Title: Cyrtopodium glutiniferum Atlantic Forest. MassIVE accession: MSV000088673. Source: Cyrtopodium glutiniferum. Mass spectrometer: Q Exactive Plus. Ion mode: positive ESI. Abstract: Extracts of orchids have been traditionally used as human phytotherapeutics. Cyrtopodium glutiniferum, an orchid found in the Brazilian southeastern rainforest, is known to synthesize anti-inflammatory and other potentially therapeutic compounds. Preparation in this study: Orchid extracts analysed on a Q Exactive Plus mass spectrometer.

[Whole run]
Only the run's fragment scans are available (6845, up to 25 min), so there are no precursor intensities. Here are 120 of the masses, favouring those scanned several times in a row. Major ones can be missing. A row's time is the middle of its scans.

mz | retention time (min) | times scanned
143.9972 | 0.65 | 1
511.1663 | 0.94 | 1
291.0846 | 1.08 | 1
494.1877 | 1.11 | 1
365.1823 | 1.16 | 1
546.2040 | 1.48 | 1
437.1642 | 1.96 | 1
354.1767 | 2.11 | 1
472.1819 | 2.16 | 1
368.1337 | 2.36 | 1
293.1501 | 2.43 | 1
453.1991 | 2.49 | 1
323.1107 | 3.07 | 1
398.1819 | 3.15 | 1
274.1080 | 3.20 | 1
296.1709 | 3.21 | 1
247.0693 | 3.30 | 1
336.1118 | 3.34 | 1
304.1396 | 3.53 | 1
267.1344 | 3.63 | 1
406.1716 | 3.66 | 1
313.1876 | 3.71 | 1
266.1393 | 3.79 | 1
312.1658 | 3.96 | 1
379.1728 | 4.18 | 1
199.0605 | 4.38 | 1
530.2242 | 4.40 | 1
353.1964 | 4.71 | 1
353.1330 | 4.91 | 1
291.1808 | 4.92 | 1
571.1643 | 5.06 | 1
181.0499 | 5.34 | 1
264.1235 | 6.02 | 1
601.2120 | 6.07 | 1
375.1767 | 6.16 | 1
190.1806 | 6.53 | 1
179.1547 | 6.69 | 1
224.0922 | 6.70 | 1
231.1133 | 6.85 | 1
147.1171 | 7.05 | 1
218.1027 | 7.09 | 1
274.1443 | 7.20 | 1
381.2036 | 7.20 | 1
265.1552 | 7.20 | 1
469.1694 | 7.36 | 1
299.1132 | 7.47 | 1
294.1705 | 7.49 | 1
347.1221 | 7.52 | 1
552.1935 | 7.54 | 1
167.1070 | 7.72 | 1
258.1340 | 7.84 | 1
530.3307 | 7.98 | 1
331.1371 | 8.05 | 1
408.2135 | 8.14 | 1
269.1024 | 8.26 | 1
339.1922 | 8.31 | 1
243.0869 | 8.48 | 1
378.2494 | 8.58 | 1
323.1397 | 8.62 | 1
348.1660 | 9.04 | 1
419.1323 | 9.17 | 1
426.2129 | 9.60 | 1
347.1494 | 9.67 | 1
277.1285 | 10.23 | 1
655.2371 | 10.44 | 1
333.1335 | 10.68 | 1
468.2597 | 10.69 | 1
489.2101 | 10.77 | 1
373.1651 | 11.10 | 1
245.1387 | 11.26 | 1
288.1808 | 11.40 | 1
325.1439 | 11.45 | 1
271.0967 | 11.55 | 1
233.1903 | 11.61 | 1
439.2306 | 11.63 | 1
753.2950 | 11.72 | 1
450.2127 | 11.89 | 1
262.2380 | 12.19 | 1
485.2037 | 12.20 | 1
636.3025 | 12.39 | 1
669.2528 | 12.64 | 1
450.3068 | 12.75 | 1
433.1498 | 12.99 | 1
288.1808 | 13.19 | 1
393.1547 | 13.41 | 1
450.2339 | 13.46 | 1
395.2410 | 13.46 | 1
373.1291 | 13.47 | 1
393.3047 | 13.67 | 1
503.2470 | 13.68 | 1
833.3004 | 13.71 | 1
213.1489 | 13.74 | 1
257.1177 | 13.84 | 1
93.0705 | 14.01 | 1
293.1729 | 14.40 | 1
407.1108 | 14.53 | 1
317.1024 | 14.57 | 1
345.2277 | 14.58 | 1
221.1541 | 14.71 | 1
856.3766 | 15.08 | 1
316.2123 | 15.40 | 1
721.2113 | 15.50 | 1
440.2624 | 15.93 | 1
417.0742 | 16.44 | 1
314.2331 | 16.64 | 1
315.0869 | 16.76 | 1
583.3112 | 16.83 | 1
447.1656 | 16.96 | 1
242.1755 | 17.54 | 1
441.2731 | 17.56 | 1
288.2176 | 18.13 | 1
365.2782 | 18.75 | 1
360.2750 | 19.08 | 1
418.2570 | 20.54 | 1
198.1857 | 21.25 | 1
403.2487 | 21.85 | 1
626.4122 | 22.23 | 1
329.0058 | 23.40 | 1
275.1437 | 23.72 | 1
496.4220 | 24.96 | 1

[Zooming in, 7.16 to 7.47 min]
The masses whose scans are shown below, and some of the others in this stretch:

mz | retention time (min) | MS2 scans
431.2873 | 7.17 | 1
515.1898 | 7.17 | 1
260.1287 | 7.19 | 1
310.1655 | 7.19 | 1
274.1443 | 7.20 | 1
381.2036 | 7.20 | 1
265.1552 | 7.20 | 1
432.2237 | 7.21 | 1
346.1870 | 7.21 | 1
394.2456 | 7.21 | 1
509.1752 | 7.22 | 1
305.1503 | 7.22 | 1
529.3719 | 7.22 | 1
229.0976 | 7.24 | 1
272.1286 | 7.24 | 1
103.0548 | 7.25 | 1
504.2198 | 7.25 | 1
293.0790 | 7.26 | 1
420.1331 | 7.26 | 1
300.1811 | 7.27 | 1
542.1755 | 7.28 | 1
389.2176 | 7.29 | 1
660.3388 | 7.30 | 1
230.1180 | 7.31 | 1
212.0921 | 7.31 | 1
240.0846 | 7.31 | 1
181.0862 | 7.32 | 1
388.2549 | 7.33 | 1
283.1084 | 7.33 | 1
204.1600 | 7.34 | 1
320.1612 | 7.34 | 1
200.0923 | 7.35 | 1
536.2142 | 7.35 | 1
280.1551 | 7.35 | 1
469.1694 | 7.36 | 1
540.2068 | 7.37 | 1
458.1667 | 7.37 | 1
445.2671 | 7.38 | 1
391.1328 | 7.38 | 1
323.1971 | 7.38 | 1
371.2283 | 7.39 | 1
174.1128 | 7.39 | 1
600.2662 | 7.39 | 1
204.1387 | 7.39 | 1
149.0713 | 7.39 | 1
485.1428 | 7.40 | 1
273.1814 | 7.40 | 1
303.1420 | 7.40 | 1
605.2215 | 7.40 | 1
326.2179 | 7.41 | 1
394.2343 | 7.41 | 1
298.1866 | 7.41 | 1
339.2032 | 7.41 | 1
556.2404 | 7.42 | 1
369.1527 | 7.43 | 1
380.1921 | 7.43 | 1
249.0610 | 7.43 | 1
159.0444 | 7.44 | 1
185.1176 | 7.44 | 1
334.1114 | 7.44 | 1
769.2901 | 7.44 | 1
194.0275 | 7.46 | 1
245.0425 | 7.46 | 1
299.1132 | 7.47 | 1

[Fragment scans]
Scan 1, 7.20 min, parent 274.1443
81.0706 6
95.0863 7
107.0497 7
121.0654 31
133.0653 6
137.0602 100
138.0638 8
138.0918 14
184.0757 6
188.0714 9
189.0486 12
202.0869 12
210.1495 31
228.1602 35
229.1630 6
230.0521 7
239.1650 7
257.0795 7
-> Ion C16H20NO3+, likely [M+H]+ of C16H19NO3; structure open. Estimated probability 0.84.
Peak formulas, by exact mass:
- 81.0706 = C6H9+
- 95.0863 = C7H11+
- 107.0497 = C7H7O+
- 121.0654 = C8H9O+
- 133.0653 = C9H9O+
- 137.0602 = C8H9O2+
- 138.0918 = C8H12NO+
- 184.0757 = C12H10NO+ loss of C4H10O2
- 188.0714 = C11H10NO2+ loss of C5H10O
- 202.0869 = C12H12NO2+ loss of C4H8O

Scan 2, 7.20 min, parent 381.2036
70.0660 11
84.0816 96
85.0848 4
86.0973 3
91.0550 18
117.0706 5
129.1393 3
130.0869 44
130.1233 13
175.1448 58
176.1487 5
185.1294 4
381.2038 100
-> Candidate ion formulas, none certain: C19H29N2O6+ 0.69. If right, neutral C19H28N2O6, [M+H]+. Under C19H29N2O6+: fragment formulas: 185.1294 C9H17N2O2+, 175.1448 C8H19N2O2+, 130.1233 C7H16NO+, 130.0869 C6H12NO2+, 117.0706 C9H9+, 91.0550 C7H7+, 84.0816 C5H10N+, 70.0660 C4H8N+. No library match.

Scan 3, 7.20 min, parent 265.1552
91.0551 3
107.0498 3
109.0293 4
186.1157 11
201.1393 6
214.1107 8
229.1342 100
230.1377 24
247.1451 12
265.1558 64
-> Composition C14H21N2O3+; not identified further. Estimated probability 0.95.
Peak formulas, by exact mass:
- 109.0293 = C6H5O2+
- 186.1157 = C12H14N2+•
- 201.1393 = C13H17N2+ loss of CH2O2 + H2O
- 229.1342 = C14H17N2O+ loss of 2 H2O
- 247.1451 = C14H19N2O2+ loss of H2O
- 265.1558 = C14H21N2O3+ (precursor)

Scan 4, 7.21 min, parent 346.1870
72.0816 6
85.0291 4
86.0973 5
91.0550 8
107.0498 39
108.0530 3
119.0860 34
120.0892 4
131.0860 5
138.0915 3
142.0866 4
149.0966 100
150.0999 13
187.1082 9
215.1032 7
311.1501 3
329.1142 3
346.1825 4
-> Composition C16H28NO7+; not identified further. Estimated probability 1.00.
Peak formulas, by exact mass:
- 85.0291 = C4H5O2+
- 91.0550 = C7H7+
- 107.0498 = C7H7O+
- 119.0860 = C9H11+
- 131.0860 = C10H11+
- 149.0966 = C10H13O+

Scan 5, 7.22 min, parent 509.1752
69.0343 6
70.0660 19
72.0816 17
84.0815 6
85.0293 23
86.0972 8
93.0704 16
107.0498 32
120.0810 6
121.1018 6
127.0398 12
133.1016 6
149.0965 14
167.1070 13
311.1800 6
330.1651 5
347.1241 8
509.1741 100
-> Composition C21H30N2NaO11+; not identified further. This ion alone may not settle the call. Estimated probability 0.90.
Peak formulas, by exact mass:
- 69.0343 = C4H5O+
- 70.0660 = C4H8N+
- 72.0816 = C4H10N+
- 84.0815 = C5H10N+
- 85.0293 = C4H5O2+
- 86.0972 = C5H12N+
- 93.0704 = C7H9+
- 107.0498 = C7H7O+
- 120.0810 = C8H10N+
- 121.1018 = C9H13+
- 127.0398 = C6H7O3+
- 133.1016 = C10H13+
- 149.0965 = C10H13O+
- 167.1070 = C10H15O2+
- 347.1241 = C15H20N2NaO6+
- 509.1741 = C21H30N2NaO11+ (precursor)

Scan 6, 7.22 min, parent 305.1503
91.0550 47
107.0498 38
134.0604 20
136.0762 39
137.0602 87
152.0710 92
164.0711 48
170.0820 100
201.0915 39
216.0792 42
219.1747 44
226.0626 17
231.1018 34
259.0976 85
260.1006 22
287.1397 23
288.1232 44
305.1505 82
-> Composition C16H21N2O4+; not identified further. Estimated probability 0.99.
Peak formulas, by exact mass:
- 91.0550 = C7H7+
- 107.0498 = C7H7O+
- 134.0604 = C8H8NO+
- 136.0762 = C8H10NO+
- 137.0602 = C8H9O2+
- 152.0710 = C8H10NO2+
- 164.0711 = C9H10NO2+
- 170.0820 = C8H12NO3+
- 201.0915 = C13H13O2+
- 216.0792 = C13H12O3+•
- 231.1018 = C14H15O3+ loss of C2H6N2O
- 259.0976 = C15H15O4+ loss of CH6N2
- 287.1397 = C16H19N2O3+ loss of H2O
- 305.1505 = C16H21N2O4+ (precursor)

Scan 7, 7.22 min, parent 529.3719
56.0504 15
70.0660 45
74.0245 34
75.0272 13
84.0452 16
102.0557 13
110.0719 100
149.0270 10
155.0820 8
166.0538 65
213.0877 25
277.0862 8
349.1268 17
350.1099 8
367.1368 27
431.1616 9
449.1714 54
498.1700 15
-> Ion C25H49N6O6+, likely [M+H]+ of C25H48N6O6; structure open. Estimated probability 0.92. Likely class: Carboxylic acids and derivatives. This scan alone may not settle the call.
Peak formulas, by exact mass:
- 56.0504 = C3H6N+
- 70.0660 = C4H8N+
- 74.0245 = C2H4NO2+
- 84.0452 = C4H6NO+
- 102.0557 = C4H8NO2+
- 110.0719 = C5H8N3+
- 155.0820 = C7H11N2O2+
- 166.0538 = C11H6N2+•
- 213.0877 = C9H13N2O4+

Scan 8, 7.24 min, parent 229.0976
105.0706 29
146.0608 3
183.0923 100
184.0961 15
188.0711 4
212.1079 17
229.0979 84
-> Composition C13H13N2O2+; not identified further. Estimated probability 1.00.
Peak formulas, by exact mass:
- 105.0706 = C8H9+
- 183.0923 = C12H11N2+ loss of CH2O2
- 188.0711 = C11H10NO2+ loss of C2H3N
- 229.0979 = C13H13N2O2+ (precursor)

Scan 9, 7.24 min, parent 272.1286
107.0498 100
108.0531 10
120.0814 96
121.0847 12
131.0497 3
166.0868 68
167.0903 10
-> C16H17NO3, [M+H]+, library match (level 2). SMILES O=C(O)C(Cc1ccccc1)NCc1ccccc1O.
Peak formulas, by exact mass:
- 107.0498 = C7H7O+
- 120.0814 = C8H10N+ phenylalanine immonium
- 131.0497 = C9H7O+
- 166.0868 = C9H12NO2+

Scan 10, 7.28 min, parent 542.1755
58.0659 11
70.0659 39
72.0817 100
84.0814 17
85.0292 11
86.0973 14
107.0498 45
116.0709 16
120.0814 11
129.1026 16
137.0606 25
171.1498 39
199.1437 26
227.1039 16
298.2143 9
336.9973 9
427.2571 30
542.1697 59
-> Fragments with one fitting formula: 171.1498 C9H19N2O+, 137.0606 C8H9O2+, 129.1026 C6H13N2O+, 120.0814 C8H10N+, 116.0709 C5H10NO2+, 107.0498 C7H7O+, 86.0973 C5H12N+, 85.0292 C4H5O2+, 84.0814 C5H10N+, 72.0817 C4H10N+, 70.0659 C4H8N+, 58.0659 C3H8N+. Often a marker: 84.0814 (lysine or pipecolate immonium), 70.0659 (proline immonium); isomers are possible. Formula: undetermined. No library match.

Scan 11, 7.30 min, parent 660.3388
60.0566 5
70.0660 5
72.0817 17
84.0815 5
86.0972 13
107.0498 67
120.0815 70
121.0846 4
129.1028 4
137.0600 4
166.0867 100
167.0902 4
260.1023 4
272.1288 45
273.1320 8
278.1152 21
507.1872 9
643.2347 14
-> Fragments with one fitting formula: 120.0815 C8H10N+, 107.0498 C7H7O+, 86.0972 C5H12N+, 84.0815 C5H10N+, 70.0660 C4H8N+. Often a marker: 120.0815 (phenylalanine immonium); isomers are possible. Formula: undetermined. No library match.

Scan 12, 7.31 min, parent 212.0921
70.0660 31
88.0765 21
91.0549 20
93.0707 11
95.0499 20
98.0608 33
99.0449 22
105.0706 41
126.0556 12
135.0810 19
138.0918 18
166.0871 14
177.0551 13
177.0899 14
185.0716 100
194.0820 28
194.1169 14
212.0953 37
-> Composition C10H14NO4+; not identified further. Estimated probability 0.99.
Peak formulas, by exact mass:
- 70.0660 = C4H8N+
- 88.0765 = C4H10NO+
- 91.0549 = C7H7+
- 93.0707 = C7H9+
- 95.0499 = C6H7O+
- 98.0608 = C5H8NO+
- 99.0449 = C5H7O2+
- 105.0706 = C8H9+
- 126.0556 = C6H8NO2+ loss of C4H6O2
- 135.0810 = C9H11O+ loss of CH3NO3
- 138.0918 = C8H12NO+ loss of C2H2O3
- 166.0871 = C9H12NO2+ loss of CH2O2
- 177.0551 = C10H9O3+ loss of H2O + NH3
- 194.0820 = C10H12NO3+ loss of H2O
- 212.0953 = C10H14NO4+ (precursor)

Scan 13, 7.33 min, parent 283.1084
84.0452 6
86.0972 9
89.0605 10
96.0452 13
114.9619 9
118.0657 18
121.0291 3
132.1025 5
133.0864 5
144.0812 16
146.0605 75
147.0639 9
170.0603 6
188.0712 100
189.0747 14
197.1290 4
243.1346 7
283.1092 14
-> Composition C16H15N2O3+; not identified further. This scan alone may not settle the call. Estimated probability 0.92.
Peak formulas, by exact mass:
- 84.0452 = C4H6NO+
- 96.0452 = C5H6NO+
- 118.0657 = C8H8N+
- 144.0812 = C10H10N+
- 146.0605 = C9H8NO+
- 170.0603 = C11H8NO+
- 188.0712 = C11H10NO2+ loss of C5H5NO
- 283.1092 = C16H15N2O3+ (precursor)
Candidates for C16H15N2O3 [M]+, with the chance of each:
- 18% O=C(O)C(Cc1c[nH]c2ccccc12)[n+]1cccc(O)c1 (in silico)
- 82% none of these

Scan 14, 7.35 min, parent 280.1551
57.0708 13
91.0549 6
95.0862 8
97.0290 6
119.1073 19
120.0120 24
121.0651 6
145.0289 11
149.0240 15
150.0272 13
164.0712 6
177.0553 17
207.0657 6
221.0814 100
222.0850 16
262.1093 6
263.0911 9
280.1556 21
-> Ion C15H22NO4+, likely [M]+ of C15H22NO4; structure open. Estimated probability 0.88.
Peak formulas, by exact mass:
- 57.0708 = C4H9+
- 91.0549 = C7H7+
- 95.0862 = C7H11+
- 97.0290 = C5H5O2+
- 119.1073 = C6H15O2+
- 121.0651 = C8H9O+
- 145.0289 = C9H5O2+
- 149.0240 = C8H5O3+
- 164.0712 = C9H10NO2+
- 177.0553 = C10H9O3+
- 207.0657 = C11H11O4+ loss of C4H11N
- 221.0814 = C12H13O4+ loss of C3H9N
- 280.1556 = C15H22NO4+ (precursor)
Candidates for C15H22NO4 [M]+, with the chance of each:
- 24% Feruloylcholine, COc1cc(C=CC(=O)OCC[N+](C)(C)C)ccc1O
- 76% none of these

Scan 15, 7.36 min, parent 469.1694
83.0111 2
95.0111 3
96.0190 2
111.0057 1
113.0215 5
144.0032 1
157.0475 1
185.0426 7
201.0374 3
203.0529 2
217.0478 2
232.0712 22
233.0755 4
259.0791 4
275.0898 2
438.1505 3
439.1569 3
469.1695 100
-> [M+Na]+ of C20H30O11; a weak lead is COc1cc(C=CCO)cc(OC)c1OC(CO)COC1OC(CO)C(O)C(O)C1O or something close to it. Estimated probability 0.65. Likely class: Organooxygen compounds.
Peak formulas, by exact mass:
- 83.0111 = C2H4NaO2+
- 95.0111 = C3H4NaO2+
- 113.0215 = C3H6NaO3+
- 157.0475 = C5H10NaO4+
- 185.0426 = C6H10NaO5+
- 201.0374 = C6H10NaO6+
- 203.0529 = C6H12NaO6+
- 217.0478 = C10H10NaO4+
- 232.0712 = C11H13NaO4+•
- 275.0898 = C13H16NaO5+
- 469.1695 = C20H30NaO11+ (precursor)

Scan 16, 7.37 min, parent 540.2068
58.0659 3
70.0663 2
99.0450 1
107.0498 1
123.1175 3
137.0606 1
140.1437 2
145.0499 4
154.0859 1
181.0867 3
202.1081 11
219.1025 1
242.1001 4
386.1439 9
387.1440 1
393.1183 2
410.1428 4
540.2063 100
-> Ion C23H35NNaO12+, likely [M+Na]+ of C23H35NO12; structure open. This ion alone may not settle the call. Estimated probability 0.89.
Peak formulas, by exact mass:
- 58.0659 = C3H8N+
- 70.0663 = C4H8N+
- 99.0450 = C5H7O2+
- 107.0498 = C7H7O+
- 123.1175 = C9H15+
- 137.0606 = C8H9O2+
- 140.1437 = C9H18N+
- 145.0499 = C6H9O4+
- 181.0867 = C10H13O3+
- 202.1081 = C9H16NO4+
- 219.1025 = C13H15O3+
- 386.1439 = C15H25NNaO9+
- 387.1440 = C19H24NaO7+
- 393.1183 = C17H22NaO9+
- 540.2063 = C23H35NNaO12+ (precursor)

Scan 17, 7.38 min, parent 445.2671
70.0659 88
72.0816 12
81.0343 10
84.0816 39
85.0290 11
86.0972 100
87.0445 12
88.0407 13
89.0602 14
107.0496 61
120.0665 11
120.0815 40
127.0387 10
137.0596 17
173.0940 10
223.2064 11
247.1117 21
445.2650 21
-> Ion C20H37N4O7+, likely [M+H]+ of C20H36N4O7; structure open. This scan alone may not settle the call. Estimated probability 0.91.
Peak formulas, by exact mass:
- 70.0659 = C4H8N+
- 72.0816 = C4H10N+
- 81.0343 = C5H5O+
- 84.0816 = C5H10N+
- 85.0290 = C4H5O2+
- 86.0972 = C5H12N+
- 87.0445 = C4H7O2+
- 88.0407 = C3H6NO2+
- 89.0602 = C4H9O2+
- 107.0496 = C7H7O+
- 120.0665 = C4H10NO3+
- 120.0815 = C8H10N+
- 137.0596 = C8H9O2+
- 223.2064 = C15H27O+
- 445.2650 = C20H37N4O7+ (precursor)

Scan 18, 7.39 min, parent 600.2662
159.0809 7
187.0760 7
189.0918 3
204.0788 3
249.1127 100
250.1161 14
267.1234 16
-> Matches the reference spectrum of Lyoniresinol 9'-glucoside. Formula C28H38O13, ion [M+NH4]+, structure Oc1c(OC)cc(C2c3c(cc(OC)c(O)c3OC)CC(CO)C2COC2OC(CO)C(O)C(O)C2O)cc1OC. Alternative with the same formula: COc1cc(C2c3cc(OC)c(OC4OC(CO)C(O)C(O)C4O)c(OC)c3CC(CO)C2CO)cc(OC)c1O. Class: Lignans, neolignans and related compounds / Lignan glycosides.
Peak formulas, by exact mass:
- 159.0809 = C11H11O+
- 187.0760 = C12H11O2+
- 189.0918 = C12H13O2+
- 249.1127 = C14H17O4+
- 267.1234 = C14H19O5+

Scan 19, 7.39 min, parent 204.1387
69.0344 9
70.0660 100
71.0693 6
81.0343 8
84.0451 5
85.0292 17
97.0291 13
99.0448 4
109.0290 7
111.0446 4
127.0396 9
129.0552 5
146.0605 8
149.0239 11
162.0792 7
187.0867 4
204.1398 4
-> Ion C13H18NO+, likely [M+H]+ of C13H17NO; structure open. Estimated probability 0.77.
Peak formulas, by exact mass:
- 69.0344 = C4H5O+
- 70.0660 = C4H8N+
- 81.0343 = C5H5O+
- 84.0451 = C4H6NO+
- 146.0605 = C9H8NO+ loss of C4H10
- 204.1398 = C13H18NO+ (precursor)

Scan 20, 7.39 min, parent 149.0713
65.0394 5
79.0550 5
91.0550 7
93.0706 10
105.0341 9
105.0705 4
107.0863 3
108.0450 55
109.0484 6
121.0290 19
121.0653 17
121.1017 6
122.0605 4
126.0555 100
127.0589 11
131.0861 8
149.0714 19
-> Best ion formula, uncertain: C8H9N2O+.

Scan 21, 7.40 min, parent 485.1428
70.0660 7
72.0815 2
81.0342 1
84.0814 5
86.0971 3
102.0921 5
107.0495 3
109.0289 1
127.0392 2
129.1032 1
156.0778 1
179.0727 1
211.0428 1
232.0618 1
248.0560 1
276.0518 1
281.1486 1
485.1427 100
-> Elutes with scan 15, and the two masses fit one molecule, C20H30O11, as [M+Na]+ there and [M+K]+ here. From this scan alone: Fragments with one fitting formula: 156.0778 C6H10N3O2+, 129.1032 C6H13N2O+, 127.0392 C6H7O3+, 109.0289 C6H5O2+, 107.0495 C7H7O+, 102.0921 C5H12NO+, 86.0971 C5H12N+, 84.0814 C5H10N+, 81.0342 C5H5O+, 72.0815 C4H10N+, 70.0660 C4H8N+. Often a marker: 86.0971 (leucine or isoleucine immonium), 84.0814 (lysine or pipecolate immonium), 70.0660 (proline immonium); isomers are possible. Candidate ion formulas, none certain: C21H21N6O8+ 0.15. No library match.

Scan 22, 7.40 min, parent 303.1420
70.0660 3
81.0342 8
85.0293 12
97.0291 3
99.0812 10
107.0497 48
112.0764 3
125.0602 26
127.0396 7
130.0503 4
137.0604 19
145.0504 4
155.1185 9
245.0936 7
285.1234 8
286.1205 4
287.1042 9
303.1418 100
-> Fragments with one fitting formula: 155.1185 C8H15N2O+, 137.0604 C8H9O2+, 130.0503 C5H8NO3+, 125.0602 C7H9O2+, 112.0764 C6H10NO+, 107.0497 C7H7O+, 99.0812 C6H11O+, 97.0291 C5H5O2+, 85.0293 C4H5O2+, 81.0342 C5H5O+, 70.0660 C4H8N+. Candidate ion formulas, none certain: C18H23O2S+ 0.36; C10H19N6O5+ 0.21; C12H24NaO7+ 0.14. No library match.

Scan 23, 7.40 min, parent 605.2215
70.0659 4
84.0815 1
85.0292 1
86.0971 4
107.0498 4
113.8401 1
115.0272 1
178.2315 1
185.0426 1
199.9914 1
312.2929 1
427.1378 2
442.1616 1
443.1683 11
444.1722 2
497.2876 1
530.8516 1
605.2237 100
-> Appears at about the same time as scan 18, and together they fit one molecule, C28H38O13, as [M+NH4]+ there and [M+Na]+ here. Without that clue: Fragments with one fitting formula: 107.0498 C7H7O+, 86.0971 C5H12N+, 85.0292 C4H5O2+, 84.0815 C5H10N+, 70.0659 C4H8N+. Often a marker: 86.0971 (leucine or isoleucine immonium), 70.0659 (proline immonium); isomers are possible. Formula: undetermined. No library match.

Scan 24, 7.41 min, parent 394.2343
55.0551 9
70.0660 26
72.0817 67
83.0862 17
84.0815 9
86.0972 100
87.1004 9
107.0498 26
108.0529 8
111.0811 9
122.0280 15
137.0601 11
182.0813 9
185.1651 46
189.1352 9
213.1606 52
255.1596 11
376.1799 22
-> [M+H]+ of C20H31N3O5; a weak lead is Val-Leu-Tyr, CC(C)CC(NC(=O)C(N)C(C)C)C(=O)NC(Cc1ccc(O)cc1)C(=O)O or something close to it. Estimated probability 0.52. Likely class: Polypeptides.
Peak formulas, by exact mass:
- 55.0551 = C4H7+
- 70.0660 = C4H8N+
- 72.0817 = C4H10N+
- 83.0862 = C6H11+
- 84.0815 = C5H10N+
- 86.0972 = C5H12N+
- 107.0498 = C7H7O+
- 111.0811 = C7H11O+
- 137.0601 = C8H9O2+
- 182.0813 = C9H12NO3+
- 185.1651 = C10H21N2O+
- 213.1606 = C11H21N2O2+
- 255.1596 = C14H23O4+

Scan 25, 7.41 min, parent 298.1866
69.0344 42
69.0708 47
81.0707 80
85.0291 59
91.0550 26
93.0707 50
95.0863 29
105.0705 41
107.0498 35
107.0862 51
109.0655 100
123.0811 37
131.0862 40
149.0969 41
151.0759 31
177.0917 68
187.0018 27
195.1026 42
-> Candidate ion formulas, none certain: C12H28NO7+ 0.75. Under C12H28NO7+: assigned ions: 195.1026 C11H15O3+, 151.0759 C9H11O2+, 149.0969 C10H13O+, 131.0862 C10H11+, 123.0811 C8H11O+, 109.0655 C7H9O+, 107.0862 C8H11+, 107.0498 C7H7O+, 105.0705 C8H9+, 95.0863 C7H11+, 93.0707 C7H9+, 91.0550 C7H7+, 85.0291 C4H5O2+, 81.0707 C6H9+, 69.0708 C5H9+, 69.0344 C4H5O+. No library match.

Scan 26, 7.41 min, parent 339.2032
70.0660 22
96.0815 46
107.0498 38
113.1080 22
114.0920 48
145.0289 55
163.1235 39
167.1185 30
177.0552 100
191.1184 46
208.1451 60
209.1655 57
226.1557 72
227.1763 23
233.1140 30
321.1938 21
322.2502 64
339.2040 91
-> Precursor loses H2O to 321.1938. Fragments with one fitting formula: 167.1185 C9H15N2O+, 163.1235 C10H15N2+, 114.0920 C6H12NO+, 113.1080 C6H13N2+, 107.0498 C7H7O+, 96.0815 C6H10N+, 70.0660 C4H8N+. Often a marker: 70.0660 (proline immonium); isomers are possible. Formula: undetermined. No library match.

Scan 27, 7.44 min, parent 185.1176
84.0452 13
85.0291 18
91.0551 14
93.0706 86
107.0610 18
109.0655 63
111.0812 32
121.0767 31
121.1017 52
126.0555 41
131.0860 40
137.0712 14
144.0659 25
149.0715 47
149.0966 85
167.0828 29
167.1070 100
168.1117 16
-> Ion C10H17O3+, likely [M+H]+ of C10H16O3; structure open. Estimated probability 0.88.
Peak formulas, by exact mass:
- 85.0291 = C4H5O2+
- 91.0551 = C7H7+
- 93.0706 = C7H9+ loss of C3H8O3
- 109.0655 = C7H9O+ loss of C3H8O2
- 111.0812 = C7H11O+ loss of C3H6O2
- 121.1017 = C9H13+ loss of CH2O2 + H2O
- 131.0860 = C10H11+ loss of 3 H2O
- 149.0966 = C10H13O+ loss of 2 H2O
- 167.1070 = C10H15O2+ loss of H2O

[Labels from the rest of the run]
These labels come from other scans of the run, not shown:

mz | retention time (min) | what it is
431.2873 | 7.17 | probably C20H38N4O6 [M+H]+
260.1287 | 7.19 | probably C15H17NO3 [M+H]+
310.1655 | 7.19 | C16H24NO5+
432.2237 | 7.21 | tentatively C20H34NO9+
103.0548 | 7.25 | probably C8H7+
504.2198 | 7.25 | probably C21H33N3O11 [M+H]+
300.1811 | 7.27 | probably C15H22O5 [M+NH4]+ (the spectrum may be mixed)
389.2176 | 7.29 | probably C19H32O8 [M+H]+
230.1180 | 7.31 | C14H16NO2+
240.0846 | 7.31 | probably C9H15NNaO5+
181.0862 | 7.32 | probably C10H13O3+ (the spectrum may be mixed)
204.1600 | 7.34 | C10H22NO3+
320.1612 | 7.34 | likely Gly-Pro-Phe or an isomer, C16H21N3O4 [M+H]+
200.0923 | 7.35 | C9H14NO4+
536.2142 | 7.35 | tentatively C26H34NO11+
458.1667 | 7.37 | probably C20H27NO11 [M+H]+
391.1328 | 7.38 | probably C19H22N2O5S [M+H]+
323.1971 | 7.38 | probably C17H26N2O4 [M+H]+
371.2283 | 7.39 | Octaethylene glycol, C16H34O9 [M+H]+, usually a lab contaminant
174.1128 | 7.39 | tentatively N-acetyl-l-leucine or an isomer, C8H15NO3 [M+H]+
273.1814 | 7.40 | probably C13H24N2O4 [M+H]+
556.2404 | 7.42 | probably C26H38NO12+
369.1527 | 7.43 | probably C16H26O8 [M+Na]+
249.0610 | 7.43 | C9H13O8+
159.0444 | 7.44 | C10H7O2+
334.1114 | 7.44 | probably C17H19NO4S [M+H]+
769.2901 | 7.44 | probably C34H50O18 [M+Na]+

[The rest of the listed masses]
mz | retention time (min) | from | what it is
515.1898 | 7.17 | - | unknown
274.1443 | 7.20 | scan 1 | probably C16H19NO3 [M+H]+
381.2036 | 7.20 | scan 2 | unknown
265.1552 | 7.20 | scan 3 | C14H21N2O3+
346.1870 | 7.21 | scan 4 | C16H28NO7+
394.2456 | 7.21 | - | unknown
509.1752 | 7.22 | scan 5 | probably C21H30N2NaO11+
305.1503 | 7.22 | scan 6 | C16H21N2O4+
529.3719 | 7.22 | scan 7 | probably C25H48N6O6 [M+H]+
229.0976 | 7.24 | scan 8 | C13H13N2O2+
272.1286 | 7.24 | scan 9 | putatively O=C(O)C(Cc1ccccc1)NCc1ccccc1O, C16H17NO3 [M+H]+
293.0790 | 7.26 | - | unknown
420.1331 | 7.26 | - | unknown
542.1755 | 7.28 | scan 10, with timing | probably [M+K]+ of the molecule that gives 504.2198 (C21H33N3O11)
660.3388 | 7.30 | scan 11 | unknown
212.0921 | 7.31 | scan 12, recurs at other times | C10H14NO4+ (perhaps background, or a peak's tail)
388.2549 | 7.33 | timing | probably [M+NH4]+ of the molecule that gives 371.2283 (Octaethylene glycol), usually a lab contaminant
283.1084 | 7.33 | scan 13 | probably C16H15N2O3+
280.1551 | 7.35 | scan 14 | probably C15H22NO4 [M]+
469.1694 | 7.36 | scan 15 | tentatively COc1cc(C=CCO)cc(OC)c1OC(CO)COC1OC(CO)C(O)C(O)C1O or an isomer, C20H30O11 [M+Na]+
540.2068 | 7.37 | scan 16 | probably C23H35NO12 [M+Na]+
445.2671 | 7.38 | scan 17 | probably C20H36N4O7 [M+H]+
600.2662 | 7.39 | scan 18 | putatively Lyoniresinol 9'-glucoside or an isomer, C28H38O13 [M+NH4]+
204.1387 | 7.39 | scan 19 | probably C13H17NO [M+H]+
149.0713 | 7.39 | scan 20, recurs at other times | tentatively C8H9N2O+ (perhaps background, or a peak's tail)
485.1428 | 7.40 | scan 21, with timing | probably [M+K]+ of the molecule that gives 469.1694 (C20H30O11)
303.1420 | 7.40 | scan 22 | unknown
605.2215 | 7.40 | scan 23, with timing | probably [M+Na]+ of the molecule that gives 600.2662 (putatively Lyoniresinol 9'-glucoside or an isomer)
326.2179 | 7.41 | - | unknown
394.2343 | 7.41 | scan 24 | tentatively Val-Leu-Tyr or an isomer, C20H31N3O5 [M+H]+
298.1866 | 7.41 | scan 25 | unknown
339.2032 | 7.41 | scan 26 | unknown
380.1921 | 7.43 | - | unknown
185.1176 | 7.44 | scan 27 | probably C10H16O3 [M+H]+
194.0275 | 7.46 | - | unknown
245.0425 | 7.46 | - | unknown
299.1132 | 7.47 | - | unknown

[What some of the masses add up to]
- At 7.25 min, 2 masses probably come from one molecule, C21H33N3O11: 504.2198 [M+H]+ and 542.1755 [M+K]+.
- At 7.36 min, 2 masses probably come from one molecule, tentatively COc1cc(C=CCO)cc(OC)c1OC(CO)COC1OC(CO)C(O)C(O)C1O or an isomer (C20H30O11): 469.1694 [M+Na]+ and 485.1428 [M+K]+.
- At 7.39 min, 2 masses probably come from one molecule, Octaethylene glycol (C16H34O9), usually a lab contaminant: 371.2283 [M+H]+ and 388.2549 [M+NH4]+.
- At 7.39 min, 2 masses probably come from one molecule, putatively Lyoniresinol 9'-glucoside or an isomer (C28H38O13): 600.2662 [M+NH4]+ and 605.2215 [M+Na]+.